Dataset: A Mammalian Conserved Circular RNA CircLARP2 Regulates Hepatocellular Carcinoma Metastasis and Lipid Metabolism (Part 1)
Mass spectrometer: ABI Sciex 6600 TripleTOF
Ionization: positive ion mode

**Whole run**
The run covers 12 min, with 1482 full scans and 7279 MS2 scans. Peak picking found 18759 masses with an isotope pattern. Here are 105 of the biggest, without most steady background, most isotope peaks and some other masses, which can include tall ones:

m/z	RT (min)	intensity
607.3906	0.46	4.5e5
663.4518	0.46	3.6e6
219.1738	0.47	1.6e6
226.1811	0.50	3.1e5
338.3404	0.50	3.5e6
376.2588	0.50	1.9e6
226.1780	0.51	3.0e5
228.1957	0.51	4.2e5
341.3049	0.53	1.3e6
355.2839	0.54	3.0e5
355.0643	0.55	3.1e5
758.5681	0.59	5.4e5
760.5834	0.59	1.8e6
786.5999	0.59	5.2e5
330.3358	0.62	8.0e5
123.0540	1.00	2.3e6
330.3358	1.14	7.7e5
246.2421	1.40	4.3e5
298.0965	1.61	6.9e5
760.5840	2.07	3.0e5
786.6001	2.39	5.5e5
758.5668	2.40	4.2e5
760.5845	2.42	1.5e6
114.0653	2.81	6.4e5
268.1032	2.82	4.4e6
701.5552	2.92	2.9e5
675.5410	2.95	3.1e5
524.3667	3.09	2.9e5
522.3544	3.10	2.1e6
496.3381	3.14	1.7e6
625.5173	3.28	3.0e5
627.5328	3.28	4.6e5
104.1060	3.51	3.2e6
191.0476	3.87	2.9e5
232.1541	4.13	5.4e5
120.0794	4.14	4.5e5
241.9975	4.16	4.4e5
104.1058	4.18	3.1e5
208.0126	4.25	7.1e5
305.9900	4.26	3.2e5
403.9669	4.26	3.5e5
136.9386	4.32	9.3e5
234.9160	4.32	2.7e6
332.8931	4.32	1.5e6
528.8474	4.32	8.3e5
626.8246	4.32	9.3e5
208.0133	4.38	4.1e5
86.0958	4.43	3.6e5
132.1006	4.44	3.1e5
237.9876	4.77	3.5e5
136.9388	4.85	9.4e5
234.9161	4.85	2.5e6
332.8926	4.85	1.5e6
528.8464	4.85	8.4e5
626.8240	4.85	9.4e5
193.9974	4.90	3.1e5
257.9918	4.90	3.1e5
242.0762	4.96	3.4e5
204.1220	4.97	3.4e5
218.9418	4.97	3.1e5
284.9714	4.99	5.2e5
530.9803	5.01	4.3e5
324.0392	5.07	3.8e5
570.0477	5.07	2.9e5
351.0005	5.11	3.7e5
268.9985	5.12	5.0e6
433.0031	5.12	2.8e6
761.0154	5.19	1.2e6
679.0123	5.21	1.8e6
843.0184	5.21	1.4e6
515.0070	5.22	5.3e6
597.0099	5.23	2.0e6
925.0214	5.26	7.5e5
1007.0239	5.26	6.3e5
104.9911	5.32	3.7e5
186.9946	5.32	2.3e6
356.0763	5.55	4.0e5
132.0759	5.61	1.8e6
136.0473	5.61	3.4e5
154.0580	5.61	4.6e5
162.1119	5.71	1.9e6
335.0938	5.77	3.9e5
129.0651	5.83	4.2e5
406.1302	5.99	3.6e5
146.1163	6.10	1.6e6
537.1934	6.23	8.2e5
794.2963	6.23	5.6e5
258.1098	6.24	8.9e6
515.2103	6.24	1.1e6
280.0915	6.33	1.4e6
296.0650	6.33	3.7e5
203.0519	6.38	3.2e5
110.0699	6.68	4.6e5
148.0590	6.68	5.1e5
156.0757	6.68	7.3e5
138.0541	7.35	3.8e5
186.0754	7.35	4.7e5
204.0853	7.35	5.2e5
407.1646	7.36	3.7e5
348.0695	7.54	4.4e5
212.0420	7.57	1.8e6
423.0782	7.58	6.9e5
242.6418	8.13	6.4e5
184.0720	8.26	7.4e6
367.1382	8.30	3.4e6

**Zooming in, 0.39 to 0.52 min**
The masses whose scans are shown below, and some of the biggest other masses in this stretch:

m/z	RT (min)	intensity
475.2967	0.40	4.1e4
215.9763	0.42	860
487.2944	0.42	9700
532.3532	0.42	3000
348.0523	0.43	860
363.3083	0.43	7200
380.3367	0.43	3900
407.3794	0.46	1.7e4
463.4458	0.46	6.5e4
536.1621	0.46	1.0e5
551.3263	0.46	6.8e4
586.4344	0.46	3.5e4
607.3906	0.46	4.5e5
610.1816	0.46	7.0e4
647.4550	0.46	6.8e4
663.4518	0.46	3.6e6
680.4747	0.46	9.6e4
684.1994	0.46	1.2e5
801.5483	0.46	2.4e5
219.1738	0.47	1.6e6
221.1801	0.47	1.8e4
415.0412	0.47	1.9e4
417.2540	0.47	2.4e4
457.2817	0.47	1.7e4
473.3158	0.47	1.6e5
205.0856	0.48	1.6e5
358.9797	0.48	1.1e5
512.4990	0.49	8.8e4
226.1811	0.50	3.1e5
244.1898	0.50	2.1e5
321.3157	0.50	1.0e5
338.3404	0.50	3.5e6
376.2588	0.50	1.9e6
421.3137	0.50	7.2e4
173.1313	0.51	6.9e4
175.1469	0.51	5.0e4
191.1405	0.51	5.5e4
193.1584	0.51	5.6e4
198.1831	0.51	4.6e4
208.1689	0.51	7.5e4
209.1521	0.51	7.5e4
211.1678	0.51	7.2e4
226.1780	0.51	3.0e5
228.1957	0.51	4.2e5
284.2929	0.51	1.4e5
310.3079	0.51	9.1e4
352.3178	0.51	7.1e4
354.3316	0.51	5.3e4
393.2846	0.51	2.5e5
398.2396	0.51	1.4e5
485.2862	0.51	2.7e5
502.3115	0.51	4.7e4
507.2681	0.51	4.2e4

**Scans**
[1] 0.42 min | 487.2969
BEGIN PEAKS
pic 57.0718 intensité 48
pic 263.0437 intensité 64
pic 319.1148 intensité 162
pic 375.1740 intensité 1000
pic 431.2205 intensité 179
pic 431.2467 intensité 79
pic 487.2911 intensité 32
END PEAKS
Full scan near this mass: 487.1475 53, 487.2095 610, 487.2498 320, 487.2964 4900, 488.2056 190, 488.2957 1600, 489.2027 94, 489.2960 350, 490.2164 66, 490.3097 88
C29H44O4P+; most likely C29H43O4P as [M+H]+. No structure assigned. A better scan would help confirm this. Estimated probability 0.72.
Peaks:
- 375.1740 = C21H28O4P+
- 487.2911 = C29H44O4P+ (precursor)
Structure candidates for C29H43O4P [M+H]+, most likely first:
- CC(C)(C)c1cc2c(c(C(C)(C)C)c1)OP(=O)(O)Oc1c(cc(C(C)(C)C)cc1C(C)(C)C)C2 0.37
- other 0.63

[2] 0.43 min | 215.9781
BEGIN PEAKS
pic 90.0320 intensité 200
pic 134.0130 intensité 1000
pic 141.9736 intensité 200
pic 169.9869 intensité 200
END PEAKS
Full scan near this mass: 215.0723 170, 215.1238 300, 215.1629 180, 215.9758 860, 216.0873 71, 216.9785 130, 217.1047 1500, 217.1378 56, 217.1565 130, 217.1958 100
Tentative composition C7H6NO3S2+. A better scan would help confirm this. Some main peaks are unassigned, so the spectrum may be mixed.

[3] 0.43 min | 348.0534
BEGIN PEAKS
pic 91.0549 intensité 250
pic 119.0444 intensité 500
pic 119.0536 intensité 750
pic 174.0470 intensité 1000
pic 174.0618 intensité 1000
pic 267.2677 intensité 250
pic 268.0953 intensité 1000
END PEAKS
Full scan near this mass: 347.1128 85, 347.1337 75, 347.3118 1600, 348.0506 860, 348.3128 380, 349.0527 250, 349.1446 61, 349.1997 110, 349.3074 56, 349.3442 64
Neutral losses: SO3 to 268.0953. Low-mass fragments fit 91.0549 C7H7+.

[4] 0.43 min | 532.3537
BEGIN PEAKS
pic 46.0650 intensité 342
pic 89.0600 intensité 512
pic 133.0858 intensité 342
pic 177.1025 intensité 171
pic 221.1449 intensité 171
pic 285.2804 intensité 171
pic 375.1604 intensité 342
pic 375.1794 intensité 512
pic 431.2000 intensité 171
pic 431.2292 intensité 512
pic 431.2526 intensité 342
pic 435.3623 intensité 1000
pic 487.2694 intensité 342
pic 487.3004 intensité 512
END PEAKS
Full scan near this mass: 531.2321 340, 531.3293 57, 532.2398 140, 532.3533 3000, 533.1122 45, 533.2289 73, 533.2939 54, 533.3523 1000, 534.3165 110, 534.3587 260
Low-mass fragments fit 89.0600 C4H9O2+, 46.0650 C2H8N+.

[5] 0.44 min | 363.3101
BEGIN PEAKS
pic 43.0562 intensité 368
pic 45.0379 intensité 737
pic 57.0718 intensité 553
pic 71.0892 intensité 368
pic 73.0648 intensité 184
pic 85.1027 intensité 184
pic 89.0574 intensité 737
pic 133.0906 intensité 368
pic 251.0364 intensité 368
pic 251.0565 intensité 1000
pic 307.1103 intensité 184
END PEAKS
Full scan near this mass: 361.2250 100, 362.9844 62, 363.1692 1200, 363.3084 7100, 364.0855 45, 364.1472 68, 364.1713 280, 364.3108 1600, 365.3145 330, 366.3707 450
The ion is C20H43O5+. Some main peaks are unassigned, so the spectrum may be mixed.

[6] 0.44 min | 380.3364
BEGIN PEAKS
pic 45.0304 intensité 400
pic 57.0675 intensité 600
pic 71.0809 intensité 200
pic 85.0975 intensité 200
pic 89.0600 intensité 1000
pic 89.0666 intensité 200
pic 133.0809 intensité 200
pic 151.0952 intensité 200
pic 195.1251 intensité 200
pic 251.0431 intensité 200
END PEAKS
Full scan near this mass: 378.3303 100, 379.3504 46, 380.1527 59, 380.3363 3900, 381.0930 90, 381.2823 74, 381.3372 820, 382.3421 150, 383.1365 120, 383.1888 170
The ion is C20H46NO5+. Another ion of the same compound would help confirm this. Some main peaks are unassigned, so the spectrum may be mixed.

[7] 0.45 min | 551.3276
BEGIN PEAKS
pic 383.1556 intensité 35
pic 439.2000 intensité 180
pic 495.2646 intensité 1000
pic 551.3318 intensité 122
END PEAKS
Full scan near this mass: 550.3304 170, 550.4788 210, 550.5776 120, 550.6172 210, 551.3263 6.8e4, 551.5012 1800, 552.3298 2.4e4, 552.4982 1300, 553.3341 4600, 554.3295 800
C34H48O4P+; most likely C34H47O4P as [M+H]+. No structure assigned. A better scan would help confirm this. Estimated probability 0.70.
Peaks:
- 439.2000 = C26H32O4P+
- 495.2646 = C30H40O4P+
- 551.3318 = C34H48O4P+ (precursor)
Structure candidates for C34H47O4P [M+H]+, most likely first:
- bis(2,4-ditert-butylphenyl) phenyl phosphate, CC(C)(C)c1ccc(OP(=O)(Oc2ccccc2)Oc2ccc(C(C)(C)C)cc2C(C)(C)C)c(C(C)(C)C)c1 0.17
- other 0.83

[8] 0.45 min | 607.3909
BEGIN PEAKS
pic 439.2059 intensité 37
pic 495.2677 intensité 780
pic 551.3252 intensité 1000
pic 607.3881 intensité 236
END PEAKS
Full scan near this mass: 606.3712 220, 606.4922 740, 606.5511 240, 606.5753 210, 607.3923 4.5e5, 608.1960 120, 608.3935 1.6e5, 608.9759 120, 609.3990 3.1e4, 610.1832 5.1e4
C38H56O4P+; most likely C38H55O4P as [M+H]+. No structure assigned. A better scan would help confirm this. Estimated probability 0.81.
Peaks:
- 495.2677 = C30H40O4P+
- 551.3252 = C34H48O4P+
- 607.3881 = C38H56O4P+ (precursor)
Structure candidates for C38H55O4P [M+H]+, most likely first:
- CC(C)(C)c1ccc(OP(=O)(Oc2ccc(C(C)(C)C)cc2C(C)(C)C)Oc2ccc(C(C)(C)C)cc2C(C)(C)C)cc1 (in silico) 0.12
- other 0.88

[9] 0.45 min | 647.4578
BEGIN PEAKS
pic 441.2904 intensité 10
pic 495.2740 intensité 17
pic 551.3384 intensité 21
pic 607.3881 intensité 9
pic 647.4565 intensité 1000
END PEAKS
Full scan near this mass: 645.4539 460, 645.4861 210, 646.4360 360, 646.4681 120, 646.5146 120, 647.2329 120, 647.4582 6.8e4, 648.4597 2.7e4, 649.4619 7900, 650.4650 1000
Tentative composition C42H64O3P+.

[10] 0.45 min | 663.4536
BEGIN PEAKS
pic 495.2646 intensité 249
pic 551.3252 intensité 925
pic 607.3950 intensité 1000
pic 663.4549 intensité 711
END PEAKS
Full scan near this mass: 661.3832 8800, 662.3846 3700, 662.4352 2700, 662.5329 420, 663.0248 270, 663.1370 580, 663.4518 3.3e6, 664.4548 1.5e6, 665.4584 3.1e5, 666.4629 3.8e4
Likely Tris(2,4-di-tert-butylphenyl)phosphate, CC(C)(C)c1ccc(OP(=O)(Oc2ccc(C(C)(C)C)cc2C(C)(C)C)Oc2ccc(C(C)(C)C)cc2C(C)(C)C)c(C(C)(C)C)c1 (C42H63O4P, [M+H]+). Estimated probability 0.78.
Peaks:
- 495.2646 = C30H40O4P+
- 551.3252 = C34H48O4P+
- 607.3950 = C38H56O4P+
- 663.4549 = C42H64O4P+ (precursor)
Structure candidates for C42H63O4P [M+H]+, most likely first:
- Tris(2,4-di-tert-butylphenyl)phosphate, CC(C)(C)c1ccc(OP(=O)(Oc2ccc(C(C)(C)C)cc2C(C)(C)C)Oc2ccc(C(C)(C)C)cc2C(C)(C)C)c(C(C)(C)C)c1 0.78
- other 0.22

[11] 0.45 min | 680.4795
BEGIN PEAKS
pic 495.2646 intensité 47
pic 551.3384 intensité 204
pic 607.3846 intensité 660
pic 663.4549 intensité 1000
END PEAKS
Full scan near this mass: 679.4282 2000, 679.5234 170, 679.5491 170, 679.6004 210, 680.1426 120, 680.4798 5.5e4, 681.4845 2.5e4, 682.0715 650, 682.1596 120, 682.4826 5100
Comes out with scan 10, and the two masses fit one molecule, C42H63O4P, as [M+H]+ there and [M+NH4]+ here. [M+NH4]+ of C42H63O4P; best candidate, uncertain: Tris(2,4-di-tert-butylphenyl)phosphate, CC(C)(C)c1ccc(OP(=O)(Oc2ccc(C(C)(C)C)cc2C(C)(C)C)Oc2ccc(C(C)(C)C)cc2C(C)(C)C)c(C(C)(C)C)c1. Another ion of the same compound would help confirm this. Estimated probability 0.69.
Peaks:
- 495.2646 = C30H40O4P+
- 663.4549 = C42H64O4P+

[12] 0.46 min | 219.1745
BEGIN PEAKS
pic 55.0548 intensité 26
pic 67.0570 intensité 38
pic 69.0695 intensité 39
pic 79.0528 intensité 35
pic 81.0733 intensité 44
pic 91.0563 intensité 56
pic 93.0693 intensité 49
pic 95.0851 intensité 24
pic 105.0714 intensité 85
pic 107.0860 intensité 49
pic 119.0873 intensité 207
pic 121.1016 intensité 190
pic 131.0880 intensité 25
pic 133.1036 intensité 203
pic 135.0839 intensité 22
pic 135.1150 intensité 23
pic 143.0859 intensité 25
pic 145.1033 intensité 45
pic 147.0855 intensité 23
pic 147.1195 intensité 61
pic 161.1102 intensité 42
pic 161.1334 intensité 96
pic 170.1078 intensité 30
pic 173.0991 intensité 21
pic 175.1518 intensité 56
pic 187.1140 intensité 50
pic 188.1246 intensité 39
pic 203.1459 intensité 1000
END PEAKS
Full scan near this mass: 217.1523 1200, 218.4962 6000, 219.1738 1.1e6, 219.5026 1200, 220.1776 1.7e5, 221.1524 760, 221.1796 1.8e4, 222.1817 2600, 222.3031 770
Low-mass fragments fit 161.1334 C12H17+, 121.1016 C9H13+.

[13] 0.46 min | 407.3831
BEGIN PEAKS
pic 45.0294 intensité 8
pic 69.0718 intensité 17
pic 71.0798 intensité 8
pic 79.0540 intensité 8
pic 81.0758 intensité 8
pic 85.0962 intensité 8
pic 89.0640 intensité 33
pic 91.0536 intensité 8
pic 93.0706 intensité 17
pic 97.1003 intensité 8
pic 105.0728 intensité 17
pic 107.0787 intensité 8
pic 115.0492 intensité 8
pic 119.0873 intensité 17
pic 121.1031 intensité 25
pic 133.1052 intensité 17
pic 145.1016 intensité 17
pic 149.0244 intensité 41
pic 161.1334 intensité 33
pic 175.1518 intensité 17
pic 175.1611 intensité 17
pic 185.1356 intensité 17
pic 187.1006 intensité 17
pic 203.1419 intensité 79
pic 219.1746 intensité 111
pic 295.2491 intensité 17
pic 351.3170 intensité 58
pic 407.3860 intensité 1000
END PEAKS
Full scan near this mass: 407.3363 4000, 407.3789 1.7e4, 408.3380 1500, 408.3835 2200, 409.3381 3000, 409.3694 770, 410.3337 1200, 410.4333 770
Low-mass fragments fit 161.1334 C12H17+, 145.1016 C11H13+, 115.0492 C4H7N2O2+, 97.1003 C7H13+, 93.0706 C7H9+, 79.0540 C6H7+.

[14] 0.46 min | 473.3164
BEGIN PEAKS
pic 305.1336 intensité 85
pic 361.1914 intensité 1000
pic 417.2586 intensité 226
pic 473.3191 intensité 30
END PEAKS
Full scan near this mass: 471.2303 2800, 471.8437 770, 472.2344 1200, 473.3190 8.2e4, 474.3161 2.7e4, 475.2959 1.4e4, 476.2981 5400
Tentative composition C29H46O3P+. Estimated probability 0.72.
Peaks:
- 361.1914 = C21H30O3P+
- 417.2586 = C25H38O3P+
- 473.3191 = C29H46O3P+ (precursor)

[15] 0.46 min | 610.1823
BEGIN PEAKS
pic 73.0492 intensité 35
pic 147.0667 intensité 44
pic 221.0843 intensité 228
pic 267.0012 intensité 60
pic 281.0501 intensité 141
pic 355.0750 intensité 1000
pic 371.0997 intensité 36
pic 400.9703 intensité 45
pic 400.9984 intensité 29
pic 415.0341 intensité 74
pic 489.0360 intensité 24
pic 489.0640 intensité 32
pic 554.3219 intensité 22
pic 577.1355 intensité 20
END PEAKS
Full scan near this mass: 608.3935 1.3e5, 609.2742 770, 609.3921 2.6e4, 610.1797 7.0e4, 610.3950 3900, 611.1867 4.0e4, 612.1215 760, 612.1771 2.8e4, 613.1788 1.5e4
Reads as siloxane background ion. Estimated probability 0.95.

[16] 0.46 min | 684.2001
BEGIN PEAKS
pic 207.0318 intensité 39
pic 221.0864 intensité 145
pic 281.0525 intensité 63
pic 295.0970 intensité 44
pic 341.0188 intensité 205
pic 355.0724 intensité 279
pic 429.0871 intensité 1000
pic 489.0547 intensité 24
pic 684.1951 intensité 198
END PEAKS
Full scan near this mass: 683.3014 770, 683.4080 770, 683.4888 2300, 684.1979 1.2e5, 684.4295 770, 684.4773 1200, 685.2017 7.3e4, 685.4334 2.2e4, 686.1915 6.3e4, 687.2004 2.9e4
Reads as siloxane background ion. Estimated probability 0.95.

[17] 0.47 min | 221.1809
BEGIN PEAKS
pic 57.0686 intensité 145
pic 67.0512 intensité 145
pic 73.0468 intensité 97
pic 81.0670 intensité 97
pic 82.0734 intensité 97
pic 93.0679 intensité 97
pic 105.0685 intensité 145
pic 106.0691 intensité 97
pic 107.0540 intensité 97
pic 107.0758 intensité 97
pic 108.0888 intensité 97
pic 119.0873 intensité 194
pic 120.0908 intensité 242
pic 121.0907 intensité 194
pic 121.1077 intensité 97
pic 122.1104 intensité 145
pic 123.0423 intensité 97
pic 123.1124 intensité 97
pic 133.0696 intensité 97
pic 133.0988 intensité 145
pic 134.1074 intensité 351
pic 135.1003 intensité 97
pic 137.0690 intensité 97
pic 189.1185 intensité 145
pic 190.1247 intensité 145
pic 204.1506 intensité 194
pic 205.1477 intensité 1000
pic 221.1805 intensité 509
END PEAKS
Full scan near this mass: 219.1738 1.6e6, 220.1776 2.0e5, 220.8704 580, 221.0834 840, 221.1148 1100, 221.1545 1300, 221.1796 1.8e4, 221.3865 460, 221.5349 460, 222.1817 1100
No confident match or formula.

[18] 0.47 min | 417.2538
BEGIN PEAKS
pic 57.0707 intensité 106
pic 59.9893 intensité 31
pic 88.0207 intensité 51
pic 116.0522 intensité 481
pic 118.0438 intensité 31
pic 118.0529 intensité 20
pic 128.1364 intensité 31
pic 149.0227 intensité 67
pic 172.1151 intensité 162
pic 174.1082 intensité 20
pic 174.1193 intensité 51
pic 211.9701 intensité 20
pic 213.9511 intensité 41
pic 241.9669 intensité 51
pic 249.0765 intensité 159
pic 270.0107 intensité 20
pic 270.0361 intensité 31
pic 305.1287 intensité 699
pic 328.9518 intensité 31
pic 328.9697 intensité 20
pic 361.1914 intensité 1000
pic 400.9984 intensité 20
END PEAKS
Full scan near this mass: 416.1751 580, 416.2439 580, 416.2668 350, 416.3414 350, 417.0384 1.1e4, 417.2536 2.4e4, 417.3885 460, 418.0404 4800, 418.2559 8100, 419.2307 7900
C25H38O3P+; most likely C25H37O3P as [M+H]+. No structure assigned. A better scan would help confirm this. Estimated probability 0.84.
Peaks:
- 57.0707 = C4H9+
- 305.1287 = C17H22O3P+
- 361.1914 = C21H30O3P+
Structure candidates for C25H37O3P [M+H]+, most likely first:
- CC(C)(C)c1ccc(OP(C)(=O)Oc2ccc(C(C)(C)C)cc2C(C)(C)C)cc1 (in silico) 0.06
- Cc1ccc(OP(O)Oc2ccc(C(C)(C)C)cc2C(C)(C)C)c(C(C)(C)C)c1 0.04
- Cc1cc(C(C)(C)C)ccc1OP(O)Oc1ccc(C(C)(C)C)cc1C(C)(C)C 0.03
- other 0.87

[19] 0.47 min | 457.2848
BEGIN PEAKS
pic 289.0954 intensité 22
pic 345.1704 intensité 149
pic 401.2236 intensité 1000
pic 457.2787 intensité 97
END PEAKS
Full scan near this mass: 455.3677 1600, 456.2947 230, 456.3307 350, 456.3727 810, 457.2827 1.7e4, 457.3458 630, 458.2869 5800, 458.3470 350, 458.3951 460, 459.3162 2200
Tentative composition C28H42O3P+. Estimated probability 0.71.
Peaks:
- 401.2236 = C24H34O3P+
Structure candidates for C28H41O3P [M+H]+, most likely first:
- CC(C)(C)c1cc(C(C)(C)C)c2op(O)oc3c(C(C)(C)C)cc(C(C)(C)C)cc3c2c1 0.27
- other 0.73

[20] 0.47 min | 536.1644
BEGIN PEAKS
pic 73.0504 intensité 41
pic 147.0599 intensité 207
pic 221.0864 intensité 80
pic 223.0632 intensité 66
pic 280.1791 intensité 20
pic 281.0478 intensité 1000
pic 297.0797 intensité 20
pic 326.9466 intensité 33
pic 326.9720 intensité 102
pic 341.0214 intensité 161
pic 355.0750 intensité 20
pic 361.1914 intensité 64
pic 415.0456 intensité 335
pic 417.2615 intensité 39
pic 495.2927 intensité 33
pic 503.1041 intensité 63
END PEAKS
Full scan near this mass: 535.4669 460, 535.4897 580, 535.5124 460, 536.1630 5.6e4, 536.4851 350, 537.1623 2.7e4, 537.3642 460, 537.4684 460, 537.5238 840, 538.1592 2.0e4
Reads as siloxane background ion. A better scan would help confirm this. Estimated probability 0.93.

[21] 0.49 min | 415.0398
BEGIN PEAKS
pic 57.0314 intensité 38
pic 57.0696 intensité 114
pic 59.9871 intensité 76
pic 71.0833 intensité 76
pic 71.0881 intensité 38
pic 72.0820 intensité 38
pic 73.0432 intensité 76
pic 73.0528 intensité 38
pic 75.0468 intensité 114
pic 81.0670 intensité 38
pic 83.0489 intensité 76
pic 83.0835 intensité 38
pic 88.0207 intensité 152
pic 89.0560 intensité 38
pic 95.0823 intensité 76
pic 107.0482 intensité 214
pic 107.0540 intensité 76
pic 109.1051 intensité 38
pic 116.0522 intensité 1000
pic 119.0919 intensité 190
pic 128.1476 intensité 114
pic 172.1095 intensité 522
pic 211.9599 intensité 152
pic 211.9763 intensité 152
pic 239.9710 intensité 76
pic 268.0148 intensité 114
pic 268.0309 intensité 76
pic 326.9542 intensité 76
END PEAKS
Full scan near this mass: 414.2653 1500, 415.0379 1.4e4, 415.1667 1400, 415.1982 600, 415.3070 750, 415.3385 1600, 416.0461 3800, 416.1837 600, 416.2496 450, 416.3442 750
Neutral losses: C8H13NO5 to 211.9599. Low-mass fragments fit 57.0696 C4H9+.

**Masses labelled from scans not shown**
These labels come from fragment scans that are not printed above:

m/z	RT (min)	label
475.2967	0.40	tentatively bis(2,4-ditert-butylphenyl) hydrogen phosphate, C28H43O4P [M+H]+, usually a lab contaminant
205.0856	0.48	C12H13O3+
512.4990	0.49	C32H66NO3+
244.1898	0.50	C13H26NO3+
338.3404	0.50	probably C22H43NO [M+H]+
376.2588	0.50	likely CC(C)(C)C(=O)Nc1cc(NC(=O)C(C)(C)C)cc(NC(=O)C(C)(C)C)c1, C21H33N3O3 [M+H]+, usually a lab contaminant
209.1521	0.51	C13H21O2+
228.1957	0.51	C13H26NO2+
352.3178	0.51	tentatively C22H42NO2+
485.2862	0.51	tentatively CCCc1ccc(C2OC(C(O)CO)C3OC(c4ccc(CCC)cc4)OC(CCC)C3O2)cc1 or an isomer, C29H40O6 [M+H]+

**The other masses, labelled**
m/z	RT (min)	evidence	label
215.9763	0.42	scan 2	tentatively C7H6NO3S2+ (the spectrum may be mixed)
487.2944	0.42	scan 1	probably C29H43O4P [M+H]+
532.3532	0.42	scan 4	not assigned
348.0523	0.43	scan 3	not assigned
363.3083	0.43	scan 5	probably C20H43O5+ (the spectrum may be mixed)
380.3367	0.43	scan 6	probably C20H46NO5+ (the spectrum may be mixed)
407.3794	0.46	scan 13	not assigned
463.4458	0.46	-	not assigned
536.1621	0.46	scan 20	probably a siloxane background ion
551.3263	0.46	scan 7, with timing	C34H48O4P+, probably an in-source fragment of the molecule that gives 663.4518 (likely Tris(2,4-di-tert-butylphenyl)phosphate), usually a lab contaminant
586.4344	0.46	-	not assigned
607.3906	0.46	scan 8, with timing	C38H56O4P+, probably an in-source fragment of the molecule that gives 663.4518 (likely Tris(2,4-di-tert-butylphenyl)phosphate), usually a lab contaminant
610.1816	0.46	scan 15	probably a siloxane background ion
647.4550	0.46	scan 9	tentatively C42H64O3P+
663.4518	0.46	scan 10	likely Tris(2,4-di-tert-butylphenyl)phosphate, C42H63O4P [M+H]+, usually a lab contaminant
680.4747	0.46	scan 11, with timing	probably [M+NH4]+ of the molecule that gives 663.4518 (likely Tris(2,4-di-tert-butylphenyl)phosphate), usually a lab contaminant
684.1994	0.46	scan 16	probably a siloxane background ion
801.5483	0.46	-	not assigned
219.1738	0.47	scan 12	not assigned
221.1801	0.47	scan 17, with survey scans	probably an isotope peak of 219.1738
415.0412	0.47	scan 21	not assigned
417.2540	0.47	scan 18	probably C25H37O3P [M+H]+
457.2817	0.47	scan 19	tentatively C28H42O3P+
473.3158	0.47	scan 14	tentatively C29H46O3P+
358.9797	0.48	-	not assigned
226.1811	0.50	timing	probably [M+H-H2O]+ of the molecule that gives 244.1898 (C13H25NO3)
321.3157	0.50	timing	probably [M+H-NH3]+ of the molecule that gives 338.3404 (C22H43NO)
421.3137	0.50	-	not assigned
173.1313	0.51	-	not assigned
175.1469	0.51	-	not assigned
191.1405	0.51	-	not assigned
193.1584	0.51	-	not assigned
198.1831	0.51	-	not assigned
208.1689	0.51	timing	probably [M+H-2H2O]+ of the molecule that gives 244.1898 (C13H25NO3)
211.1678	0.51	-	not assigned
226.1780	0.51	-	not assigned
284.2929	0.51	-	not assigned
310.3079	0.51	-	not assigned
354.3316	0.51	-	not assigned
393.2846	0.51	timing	probably [M+NH4]+ of the molecule that gives 376.2588 (C21H33N3O3), usually a lab contaminant
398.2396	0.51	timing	probably [M+Na]+ of the molecule that gives 376.2588 (C21H33N3O3), usually a lab contaminant
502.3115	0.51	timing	probably [M+NH4]+ of the molecule that gives 485.2862 (C29H40O6)
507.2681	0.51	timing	probably [M+Na]+ of the molecule that gives 485.2862 (C29H40O6)

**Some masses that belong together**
- At 0.46 min, 4 masses probably come from one molecule, likely Tris(2,4-di-tert-butylphenyl)phosphate (C42H63O4P), usually a lab contaminant: 663.4518 [M+H]+, 680.4747 [M+NH4]+, 551.3263 fragment and 607.3906 fragment.
- At 0.50 min, 3 masses probably come from one molecule, likely CC(C)(C)C(=O)Nc1cc(NC(=O)C(C)(C)C)cc(NC(=O)C(C)(C)C)c1 (C21H33N3O3), usually a lab contaminant: 376.2588 [M+H]+, 398.2396 [M+Na]+ and 393.2846 [M+NH4]+.
- At 0.50 min, 2 masses probably come from one molecule, C22H43NO: 338.3404 [M+H]+ and 321.3157 [M+H-NH3]+.
- At 0.50 min, 3 masses probably come from one molecule, C13H25NO3: 244.1898 [M+H]+, 226.1811 [M+H-H2O]+ and 208.1689 [M+H-2H2O]+.
- At 0.51 min, 3 masses probably come from one molecule, tentatively CCCc1ccc(C2OC(C(O)CO)C3OC(c4ccc(CCC)cc4)OC(CCC)C3O2)cc1 or an isomer (C29H40O6): 485.2862 [M+H]+, 507.2681 [M+Na]+ and 502.3115 [M+NH4]+.